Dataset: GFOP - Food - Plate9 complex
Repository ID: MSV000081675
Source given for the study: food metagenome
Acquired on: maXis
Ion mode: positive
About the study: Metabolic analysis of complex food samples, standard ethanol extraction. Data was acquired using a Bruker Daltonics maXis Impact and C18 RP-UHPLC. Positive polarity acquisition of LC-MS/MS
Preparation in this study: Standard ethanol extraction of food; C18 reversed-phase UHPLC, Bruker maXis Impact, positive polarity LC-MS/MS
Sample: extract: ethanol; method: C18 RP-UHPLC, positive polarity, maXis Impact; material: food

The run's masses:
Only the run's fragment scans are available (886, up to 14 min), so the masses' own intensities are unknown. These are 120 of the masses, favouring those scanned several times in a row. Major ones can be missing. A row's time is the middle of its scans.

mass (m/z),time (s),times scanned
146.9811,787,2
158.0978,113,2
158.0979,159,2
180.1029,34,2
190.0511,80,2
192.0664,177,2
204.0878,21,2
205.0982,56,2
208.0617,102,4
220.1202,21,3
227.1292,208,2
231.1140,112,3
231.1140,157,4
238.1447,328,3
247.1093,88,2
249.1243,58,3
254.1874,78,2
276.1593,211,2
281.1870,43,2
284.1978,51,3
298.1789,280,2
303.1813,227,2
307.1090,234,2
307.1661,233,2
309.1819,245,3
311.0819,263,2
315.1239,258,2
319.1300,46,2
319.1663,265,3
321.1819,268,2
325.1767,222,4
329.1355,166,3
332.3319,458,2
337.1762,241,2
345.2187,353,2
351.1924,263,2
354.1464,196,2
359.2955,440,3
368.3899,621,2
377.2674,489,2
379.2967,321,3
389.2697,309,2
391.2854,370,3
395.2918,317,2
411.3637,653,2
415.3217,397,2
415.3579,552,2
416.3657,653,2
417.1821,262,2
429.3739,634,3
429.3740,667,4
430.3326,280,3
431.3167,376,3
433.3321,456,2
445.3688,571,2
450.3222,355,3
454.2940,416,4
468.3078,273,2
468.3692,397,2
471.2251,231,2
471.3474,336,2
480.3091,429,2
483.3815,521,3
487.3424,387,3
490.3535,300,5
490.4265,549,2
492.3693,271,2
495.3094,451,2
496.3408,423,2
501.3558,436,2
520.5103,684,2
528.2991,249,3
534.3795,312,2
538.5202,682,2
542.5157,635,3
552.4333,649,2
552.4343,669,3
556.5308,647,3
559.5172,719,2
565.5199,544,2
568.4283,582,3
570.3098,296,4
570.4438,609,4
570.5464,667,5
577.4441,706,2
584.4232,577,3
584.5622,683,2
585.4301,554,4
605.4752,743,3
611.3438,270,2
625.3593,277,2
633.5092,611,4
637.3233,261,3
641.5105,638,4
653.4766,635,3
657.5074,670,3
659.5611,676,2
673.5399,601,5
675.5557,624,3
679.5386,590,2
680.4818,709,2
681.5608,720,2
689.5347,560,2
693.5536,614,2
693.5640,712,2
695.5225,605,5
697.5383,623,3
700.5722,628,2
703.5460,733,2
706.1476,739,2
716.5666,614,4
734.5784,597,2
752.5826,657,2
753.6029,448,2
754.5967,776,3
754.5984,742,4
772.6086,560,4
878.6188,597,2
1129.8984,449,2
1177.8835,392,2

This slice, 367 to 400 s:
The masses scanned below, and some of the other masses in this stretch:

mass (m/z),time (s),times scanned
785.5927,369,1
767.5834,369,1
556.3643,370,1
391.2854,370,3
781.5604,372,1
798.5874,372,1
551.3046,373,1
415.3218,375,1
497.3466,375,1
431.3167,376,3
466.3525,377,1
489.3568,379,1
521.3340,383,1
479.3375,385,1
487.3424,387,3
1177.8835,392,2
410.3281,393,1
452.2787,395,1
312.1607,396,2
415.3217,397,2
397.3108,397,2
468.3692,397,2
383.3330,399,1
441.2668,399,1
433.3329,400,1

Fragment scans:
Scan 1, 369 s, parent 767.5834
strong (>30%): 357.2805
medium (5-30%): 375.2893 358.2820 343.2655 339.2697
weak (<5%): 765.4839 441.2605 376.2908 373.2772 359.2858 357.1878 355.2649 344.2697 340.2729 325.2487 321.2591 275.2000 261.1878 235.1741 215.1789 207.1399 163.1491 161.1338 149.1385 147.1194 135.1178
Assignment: Likely formula C48H78O7 ([M+H]+, ion C48H79O7+).
Annotated peaks: 357.2805 C24H37O2+ | 343.2655 C23H35O2+ | 339.2697 C24H35O+ | 321.2591 C24H33+ | 261.1878 C17H25O2+ | 161.1338 C12H17+
Candidates for C48H78O7 [M+H]+, with the chance of each: CC(CCC(=O)OC1CCC2(C)C(C1)CC(O)C1C2CCC2(C)C(C(C)CCC(=O)O)CCC12)C1CCC2C3C(O)CC4CC(O)CCC4(C)C3CCC12C (0.12) | CC(CCC(=O)OC1CCC2(C)C(CCC3C2CC(O)C2(C)C(C(C)CCC(=O)O)CCC32)C1)C1CCC2C3CCC4CC(O)CCC4(C)C3CC(O)C12C (0.08) | CC(CCC(=O)O)C1CCC2C3C(O)CC4CC(OC(=O)CCC(C)C5CCC6C7CCC8CC(O)CCC8(C)C7CC(O)C56C)CCC4(C)C3CCC12C (0.03) | CC(CCC(=O)OC1CCC2(C)C(C1)CC(O)C1C2CCC2(C)C(C(C)CCC(=O)O)CCC12)C1CCC2C3CC(O)C4CC(O)CCC4(C)C3CCC12C (0.03) | CC(CCC(=O)OC1CC2CC(O)CCC2(C)C2CCC3(C)C(C(C)CCC(=O)O)CCC3C12)C1CCC2C3C(O)CC4CC(O)CCC4(C)C3CCC12C (0.03) | not listed (0.71)

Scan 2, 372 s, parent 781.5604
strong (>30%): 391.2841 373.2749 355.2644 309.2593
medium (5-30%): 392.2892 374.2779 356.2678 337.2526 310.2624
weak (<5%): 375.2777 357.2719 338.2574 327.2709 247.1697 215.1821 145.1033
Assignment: [2M+H]+, C24H38O4, CC(CCC(=O)O)C1CCC2C3CCC4CC(O)CCC4(C)C3CC(=O)C12C, 12-Ketolithocholic acid [level 2]. Class: Lipids and lipid-like molecules / Steroids and steroid derivatives.
Annotated peaks: 373.2749 C24H37O3+ | 355.2644 C24H35O2+ | 327.2709 C23H35O+ | 309.2593 C23H33+ | 247.1697 C16H23O2+

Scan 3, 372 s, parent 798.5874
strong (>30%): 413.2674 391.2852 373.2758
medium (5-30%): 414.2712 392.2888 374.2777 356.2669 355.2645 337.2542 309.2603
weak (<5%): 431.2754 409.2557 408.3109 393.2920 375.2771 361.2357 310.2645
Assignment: Appears at about the same time as scan 2, and the two masses fit one molecule, C24H38O4, as [2M+H]+ there and [2M+NH4]+ here. That would make the ion C48H80NO8+.
Annotated peaks: 391.2852 C24H39O4+ | 373.2758 C24H37O3+ | 355.2645 C24H35O2+ | 337.2542 C24H33O+ | 309.2603 C23H33+

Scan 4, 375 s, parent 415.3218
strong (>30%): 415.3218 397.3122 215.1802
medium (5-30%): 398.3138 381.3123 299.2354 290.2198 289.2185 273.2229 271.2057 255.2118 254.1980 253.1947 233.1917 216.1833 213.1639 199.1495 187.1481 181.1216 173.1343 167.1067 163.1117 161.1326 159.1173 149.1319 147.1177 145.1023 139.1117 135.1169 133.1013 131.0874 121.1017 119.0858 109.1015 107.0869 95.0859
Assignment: The ion is C27H43O3+.
Annotated peaks: 415.3218 C27H43O3+ precursor | 397.3122 C27H41O2+ (loss of H2O) | 289.2185 C19H29O2+ (loss of C8H14O) | 273.2229 C19H29O+ (loss of C8H14O2) | 255.2118 C19H27+ (loss of C8H16O3) | 233.1917 C16H25O+ (loss of C11H18O2) | 215.1802 C16H23+ | 213.1639 C16H21+ | 199.1495 C15H19+ | 173.1343 C13H17+ | 167.1067 C10H15O2+ | 161.1326 C12H17+ | 159.1173 C12H15+ | 147.1177 C11H15+ | 145.1023 C11H13+ | 139.1117 C9H15O+ | 135.1169 C10H15+ | 133.1013 C10H13+ | 121.1017 C9H13+ | 119.0858 C9H11+ | 109.1015 C8H13+ | 107.0869 C8H11+ | 95.0859 C7H11+

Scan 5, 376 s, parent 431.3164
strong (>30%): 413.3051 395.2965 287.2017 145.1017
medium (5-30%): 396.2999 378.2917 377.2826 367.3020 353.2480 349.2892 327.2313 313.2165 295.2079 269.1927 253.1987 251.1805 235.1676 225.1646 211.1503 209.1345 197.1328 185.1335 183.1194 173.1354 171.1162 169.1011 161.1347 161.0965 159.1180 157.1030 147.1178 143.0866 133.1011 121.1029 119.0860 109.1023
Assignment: The ion is C27H43O4+.
Annotated peaks: 395.2965 C27H39O2+ (loss of 2 H2O) | 367.3020 C26H39O+ (loss of CH2O2 + H2O) | 353.2480 C24H33O2+ | 349.2892 C26H37+ | 313.2165 C21H29O2+ (loss of C6H14O2) | 287.2017 C19H27O2+ (loss of C8H16O2) | 269.1927 C19H25O+ (loss of C8H18O3) | 225.1646 C17H21+ | 211.1503 C16H19+ | 209.1345 C16H17+ | 197.1328 C15H17+ | 185.1335 C14H17+ | 161.0965 C11H13O+ | 159.1180 C12H15+ | 157.1030 C12H13+ | 147.1178 C11H15+ | 145.1017 C11H13+ | 143.0866 C11H11+ | 133.1011 C10H13+ | 121.1029 C9H13+ | 119.0860 C9H11+ | 109.1023 C8H13+

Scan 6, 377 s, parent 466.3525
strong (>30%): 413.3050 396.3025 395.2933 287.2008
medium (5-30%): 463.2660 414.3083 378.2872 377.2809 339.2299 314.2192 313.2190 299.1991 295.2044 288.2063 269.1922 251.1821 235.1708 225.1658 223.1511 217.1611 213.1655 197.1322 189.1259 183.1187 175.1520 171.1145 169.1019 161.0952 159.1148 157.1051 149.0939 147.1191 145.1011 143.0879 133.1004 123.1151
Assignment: Small ions: 169.1019 C13H13+.

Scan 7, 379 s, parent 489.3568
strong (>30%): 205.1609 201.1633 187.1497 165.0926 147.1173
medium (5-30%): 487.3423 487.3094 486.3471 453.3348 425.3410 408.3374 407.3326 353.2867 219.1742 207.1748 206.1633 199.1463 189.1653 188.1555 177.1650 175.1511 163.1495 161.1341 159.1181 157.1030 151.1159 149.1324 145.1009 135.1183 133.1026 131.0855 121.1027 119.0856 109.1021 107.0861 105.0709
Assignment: [M+H]+ of C30H48O5; probably euscaphic acid, CC1CCC2(C(=O)O)CCC3(C)C(=CCC4C5(C)CC(O)C(O)C(C)(C)C5CCC43C)C2C1(C)O or a near isomer.
Annotated peaks: 407.3326 C29H43O+ | 353.2867 C25H37O+ (loss of C5H12O4) | 207.1748 C14H23O+ | 205.1609 C14H21O+ | 189.1653 C14H21+ | 187.1497 C14H19+ | 177.1650 C13H21+ | 165.0926 C10H13O2+ | 163.1495 C12H19+ | 161.1341 C12H17+ | 159.1181 C12H15+ | 157.1030 C12H13+ | 149.1324 C11H17+ | 147.1173 C11H15+ | 135.1183 C10H15+ | 133.1026 C10H13+ | 131.0855 C10H11+ | 121.1027 C9H13+ | 119.0856 C9H11+ | 109.1021 C8H13+ | 107.0861 C8H11+ | 105.0709 C8H9+
Candidates for C30H48O5 [M+H]+, with the chance of each: euscaphic acid, CC1CCC2(C(=O)O)CCC3(C)C(=CCC4C5(C)CC(O)C(O)C(C)(C)C5CCC43C)C2C1(C)O (0.47) | arjunic acid, CC1(C)CCC2(C(=O)O)CCC3(C)C(=CCC4C5(C)CC(O)C(O)C(C)(C)C5CCC43C)C2C1O (0.07) | CC(C(=O)O)C1(O)CCC2C3=CCC4C5(C)CC(O)C(O)C(C)(C)C5CCC4(C)C3(C)CCC21C (0.04) | CC1(C)CCC2(C(=O)O)CCC3(C)C(=CCC4C5(C)CC(O)C(O)C(C)(C)C5CCC43C)C2(O)C1 (0.04) | not listed (0.38)

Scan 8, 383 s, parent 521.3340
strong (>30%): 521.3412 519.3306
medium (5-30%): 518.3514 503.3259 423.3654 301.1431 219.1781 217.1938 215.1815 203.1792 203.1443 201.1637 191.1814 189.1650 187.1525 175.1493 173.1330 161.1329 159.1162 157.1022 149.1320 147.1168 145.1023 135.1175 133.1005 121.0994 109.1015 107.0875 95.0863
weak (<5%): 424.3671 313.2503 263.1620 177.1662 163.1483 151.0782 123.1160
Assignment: Small ions: 173.1330 C13H17+, 161.1329 C12H17+, 157.1022 C12H13+, 145.1023 C11H13+, 135.1175 C10H15+, 109.1015 C8H13+, 95.0863 C7H11+.

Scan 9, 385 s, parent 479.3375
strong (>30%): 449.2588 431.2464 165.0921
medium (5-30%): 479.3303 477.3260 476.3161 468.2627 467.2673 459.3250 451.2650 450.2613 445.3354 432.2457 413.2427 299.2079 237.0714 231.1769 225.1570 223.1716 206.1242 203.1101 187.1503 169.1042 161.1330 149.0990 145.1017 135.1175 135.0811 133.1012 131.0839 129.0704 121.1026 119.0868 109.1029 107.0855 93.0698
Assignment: Small ions: 161.1330 C12H17+, 145.1017 C11H13+, 135.1175 C10H15+, 133.1012 C10H13+, 129.0704 C10H9+, 121.1026 C9H13+, 119.0868 C9H11+, 107.0855 C8H11+, 93.0698 C7H9+.

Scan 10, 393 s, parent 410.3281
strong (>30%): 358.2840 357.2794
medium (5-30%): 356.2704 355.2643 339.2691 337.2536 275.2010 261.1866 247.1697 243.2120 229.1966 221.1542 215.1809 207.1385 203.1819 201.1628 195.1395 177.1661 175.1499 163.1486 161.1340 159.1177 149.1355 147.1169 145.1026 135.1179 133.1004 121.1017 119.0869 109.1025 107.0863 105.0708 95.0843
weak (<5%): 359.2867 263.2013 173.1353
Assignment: [M+NH4]+ of C24H40O4; probably ChenoDeoxyCholic acid, CC(CCC(=O)O)C1CCC2C3C(O)CC4CC(O)CCC4(C)C3CCC12C or a near isomer. Class: Steroids and steroid derivatives.
Annotated peaks: 357.2794 C24H37O2+ (loss of 2 H2O + NH3) | 339.2691 C24H35O+ | 263.2013 C17H27O2+ (loss of C7H17NO2) | 221.1542 C14H21O2+ (loss of C10H23NO2) | 215.1809 C16H23+ | 207.1385 C13H19O2+ | 203.1819 C15H23+ | 195.1395 C12H19O2+ | 175.1499 C13H19+ | 163.1486 C12H19+ | 161.1340 C12H17+ | 159.1177 C12H15+ | 147.1169 C11H15+ | 145.1026 C11H13+ | 135.1179 C10H15+ | 121.1017 C9H13+ | 119.0869 C9H11+ | 109.1025 C8H13+ | 107.0863 C8H11+ | 105.0708 C8H9+

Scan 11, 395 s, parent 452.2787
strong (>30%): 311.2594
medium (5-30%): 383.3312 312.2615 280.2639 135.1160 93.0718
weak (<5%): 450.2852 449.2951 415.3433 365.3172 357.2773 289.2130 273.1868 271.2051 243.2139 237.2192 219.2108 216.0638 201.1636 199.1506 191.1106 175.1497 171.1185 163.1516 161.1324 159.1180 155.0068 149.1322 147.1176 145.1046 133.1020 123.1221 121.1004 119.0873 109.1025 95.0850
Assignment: Lipid: LPE 16:1 (C21H42NO7P, [M+H]+).
Annotated peaks: 311.2594 C19H35O3+ (loss of C2H8NO4P) | 280.2639 C18H34NO+ (loss of C3H9O6P)

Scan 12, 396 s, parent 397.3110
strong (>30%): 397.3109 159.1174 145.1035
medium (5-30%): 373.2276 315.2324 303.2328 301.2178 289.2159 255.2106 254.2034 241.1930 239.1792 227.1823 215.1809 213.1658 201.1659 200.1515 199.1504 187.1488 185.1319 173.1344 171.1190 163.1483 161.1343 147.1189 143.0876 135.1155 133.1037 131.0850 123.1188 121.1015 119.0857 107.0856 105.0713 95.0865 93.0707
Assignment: The ion is C27H41O2+. This ion alone may not settle the call.

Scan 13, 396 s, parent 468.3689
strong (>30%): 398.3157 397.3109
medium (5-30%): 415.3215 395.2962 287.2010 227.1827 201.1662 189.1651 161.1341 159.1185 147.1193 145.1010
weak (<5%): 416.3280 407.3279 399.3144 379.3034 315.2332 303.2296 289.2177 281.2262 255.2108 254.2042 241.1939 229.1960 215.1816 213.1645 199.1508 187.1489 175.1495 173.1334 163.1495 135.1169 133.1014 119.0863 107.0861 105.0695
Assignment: Likely trihydroxycholestanoic acid, CC(CCCC(C)C1CCC2C3C(O)CC4CC(O)CCC4(C)C3CC(O)C12C)C(=O)O (C27H46O5, [M+NH4]+). Class: Steroids and steroid derivatives.
Annotated peaks: 415.3215 C27H43O3+ (loss of 2 H2O + NH3) | 397.3109 C27H41O2+ | 215.1816 C16H23+ | 213.1645 C16H21+ | 201.1662 C15H21+ | 189.1651 C14H21+ | 187.1489 C14H19+ | 161.1341 C12H17+ | 159.1185 C12H15+ | 133.1014 C10H13+
Candidates for C27H46O5 [M+NH4]+, with the chance of each: trihydroxycholestanoic acid, CC(CCCC(C)C1CCC2C3C(O)CC4CC(O)CCC4(C)C3CC(O)C12C)C(=O)O (0.76) | CC(CCCC(C)C1CC(O)C2C3C(O)CC4CC(O)CCC4(C)C3CCC12C)C(=O)O (0.03) | not listed (0.21)

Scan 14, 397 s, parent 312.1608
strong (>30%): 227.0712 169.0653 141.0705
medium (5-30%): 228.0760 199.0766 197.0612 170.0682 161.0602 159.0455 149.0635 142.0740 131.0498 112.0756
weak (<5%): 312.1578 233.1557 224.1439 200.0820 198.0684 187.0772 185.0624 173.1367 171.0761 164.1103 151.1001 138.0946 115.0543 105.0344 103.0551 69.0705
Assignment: The ion is C19H22NO3+. Class: Benzodioxoles.
Annotated peaks: 312.1578 C19H22NO3+ precursor | 227.0712 C14H11O3+ (loss of C5H11N) | 199.0766 C13H11O2+ (loss of C6H11NO) | 197.0612 C13H9O2+ (loss of C6H13NO) | 169.0653 C12H9O+ (loss of C7H13NO2) | 161.0602 C10H9O2+ (loss of C9H13NO) | 159.0455 C10H7O2+ (loss of C9H15NO) | 141.0705 C11H9+ (loss of C8H13NO3) | 131.0498 C9H7O+ (loss of C10H15NO2) | 112.0756 C6H10NO+

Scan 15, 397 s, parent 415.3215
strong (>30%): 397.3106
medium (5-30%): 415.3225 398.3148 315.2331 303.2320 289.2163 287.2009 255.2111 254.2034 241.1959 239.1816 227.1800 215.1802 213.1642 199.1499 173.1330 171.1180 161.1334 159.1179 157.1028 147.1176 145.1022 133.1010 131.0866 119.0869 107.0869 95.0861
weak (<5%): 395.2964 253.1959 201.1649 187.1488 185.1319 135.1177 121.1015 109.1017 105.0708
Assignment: Appears at about the same time as scan 13, and together they fit one molecule, C27H46O5, as [M+NH4]+ there and [M+H-2H2O]+ here. C27H46O5, seen as [M+H-2H2O]+. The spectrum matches trihydroxycholestanoic acid, CC(CCCC(C)C1CCC2C3C(O)CC4CC(O)CCC4(C)C3CC(O)C12C)C(=O)O (MSI level 2). Regioisomers cannot be ruled out by MS2. Compound class: Lipids and lipid-like molecules > Steroids and steroid derivatives.
Annotated peaks: 415.3225 C27H43O3+ precursor | 397.3106 C27H41O2+ (loss of H2O) | 315.2331 C21H31O2+ (loss of C6H12O) | 303.2320 C20H31O2+ (loss of C7H12O) | 289.2163 C19H29O2+ (loss of C8H14O) | 287.2009 C19H27O2+ (loss of C8H16O) | 255.2111 C19H27+ (loss of C8H16O3) | 254.2034 C19H26+• | 253.1959 C19H25+ (loss of C8H18O3) | 241.1959 C18H25+ (loss of C9H18O3) | 239.1816 C18H23+ (loss of C9H20O3) | 227.1800 C17H23+ (loss of C10H20O3) | 215.1802 C16H23+ | 213.1642 C16H21+ | 201.1649 C15H21+ | 199.1499 C15H19+ | 187.1488 C14H19+ | 173.1330 C13H17+ | 171.1180 C13H15+ | 161.1334 C12H17+ | 159.1179 C12H15+ | 157.1028 C12H13+ | 147.1176 C11H15+ | 145.1022 C11H13+ | 135.1177 C10H15+ | 131.0866 C10H11+ | 121.1015 C9H13+ | 119.0869 C9H11+ | 109.1017 C8H13+ | 107.0869 C8H11+ | 105.0708 C8H9+ | 95.0861 C7H11+

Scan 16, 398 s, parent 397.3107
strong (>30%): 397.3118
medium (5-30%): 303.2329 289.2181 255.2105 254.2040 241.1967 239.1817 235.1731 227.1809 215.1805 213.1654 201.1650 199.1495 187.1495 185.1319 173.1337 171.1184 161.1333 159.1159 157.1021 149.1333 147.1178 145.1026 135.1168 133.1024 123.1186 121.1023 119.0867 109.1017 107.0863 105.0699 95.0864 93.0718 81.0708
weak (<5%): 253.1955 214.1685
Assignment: Likely formula C27H44O4 ([M+H-2H2O]+, ion C27H41O2+). Class: Steroids and steroid derivatives.
Annotated peaks: 397.3118 C27H41O2+ precursor | 303.2329 C20H31O2+ (loss of C7H10) | 289.2181 C19H29O2+ (loss of C8H12) | 254.2040 C19H26+• | 253.1955 C19H25+ (loss of C8H16O2) | 241.1967 C18H25+ (loss of C9H16O2) | 239.1817 C18H23+ (loss of C9H18O2) | 227.1809 C17H23+ (loss of C10H18O2) | 215.1805 C16H23+ (loss of C11H18O2) | 213.1654 C16H21+ (loss of C11H20O2) | 201.1650 C15H21+ (loss of C12H20O2) | 199.1495 C15H19+ (loss of C12H22O2) | 187.1495 C14H19+ | 173.1337 C13H17+ | 171.1184 C13H15+ | 161.1333 C12H17+ | 157.1021 C12H13+ | 149.1333 C11H17+ | 147.1178 C11H15+ | 145.1026 C11H13+ | 135.1168 C10H15+ | 133.1024 C10H13+ | 121.1023 C9H13+ | 119.0867 C9H11+ | 109.1017 C8H13+ | 107.0863 C8H11+ | 105.0699 C8H9+ | 95.0864 C7H11+ | 81.0708 C6H9+

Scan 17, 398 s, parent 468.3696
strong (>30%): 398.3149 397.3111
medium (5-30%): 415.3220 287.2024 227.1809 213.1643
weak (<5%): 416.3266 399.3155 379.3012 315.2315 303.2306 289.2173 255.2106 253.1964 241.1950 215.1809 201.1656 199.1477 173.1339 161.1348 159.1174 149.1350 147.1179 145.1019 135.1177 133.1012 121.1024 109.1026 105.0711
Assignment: Likely trihydroxycholestanoic acid, CC(CCCC(C)C1CCC2C3C(O)CC4CC(O)CCC4(C)C3CC(O)C12C)C(=O)O (C27H46O5, [M+NH4]+). Class: Steroids and steroid derivatives.
Annotated peaks: 415.3220 C27H43O3+ (loss of 2 H2O + NH3) | 397.3111 C27H41O2+ | 379.3012 C27H39O+ | 227.1809 C17H23+ | 213.1643 C16H21+ | 159.1174 C12H15+ | 147.1179 C11H15+
Candidates for C27H46O5 [M+NH4]+, with the chance of each: trihydroxycholestanoic acid, CC(CCCC(C)C1CCC2C3C(O)CC4CC(O)CCC4(C)C3CC(O)C12C)C(=O)O (0.77) | CC(CCCC(C)C1CC(O)C2C3C(O)CC4CC(O)CCC4(C)C3CCC12C)C(=O)O (0.03) | not listed (0.20)

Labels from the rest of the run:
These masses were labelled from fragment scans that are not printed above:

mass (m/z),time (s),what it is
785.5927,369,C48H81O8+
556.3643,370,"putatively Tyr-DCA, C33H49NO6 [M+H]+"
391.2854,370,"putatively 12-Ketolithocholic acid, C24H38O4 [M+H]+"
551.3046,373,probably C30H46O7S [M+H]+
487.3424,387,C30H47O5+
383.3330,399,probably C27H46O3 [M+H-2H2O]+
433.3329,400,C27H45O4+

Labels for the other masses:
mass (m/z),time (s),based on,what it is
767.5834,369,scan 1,probably C48H78O7 [M+H]+
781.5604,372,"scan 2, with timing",probably [2M+H]+ of the molecule that gives 391.2854 (putatively 12-Ketolithocholic acid)
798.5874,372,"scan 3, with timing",probably [2M+NH4]+ of the molecule that gives 391.2854 (putatively 12-Ketolithocholic acid)
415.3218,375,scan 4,C27H43O3+
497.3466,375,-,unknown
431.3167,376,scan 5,C27H43O4+
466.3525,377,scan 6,unknown
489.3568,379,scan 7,"likely euscaphic acid or an isomer, C30H48O5 [M+H]+"
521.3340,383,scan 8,unknown
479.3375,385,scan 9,unknown
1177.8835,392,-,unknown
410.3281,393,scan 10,"likely ChenoDeoxyCholic acid or an isomer, C24H40O4 [M+NH4]+"
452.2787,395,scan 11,"LPE 16:1, C21H42NO7P [M+H]+"
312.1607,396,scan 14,C19H22NO3+
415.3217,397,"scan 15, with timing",probably [M+H-2H2O]+ of the molecule that gives 468.3692 (likely trihydroxycholestanoic acid)
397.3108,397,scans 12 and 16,probably C27H44O4 [M+H-2H2O]+
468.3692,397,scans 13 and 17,"likely trihydroxycholestanoic acid, C27H46O5 [M+NH4]+"
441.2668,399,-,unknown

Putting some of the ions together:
- At 370 s, 3 masses probably come from one molecule, putatively 12-Ketolithocholic acid (C24H38O4): 391.2854 [M+H]+, 781.5604 [2M+H]+ and 798.5874 [2M+NH4]+.
- At 397 s, 2 masses probably come from one molecule, likely trihydroxycholestanoic acid (C27H46O5): 468.3692 [M+NH4]+ and 415.3217 [M+H-2H2O]+.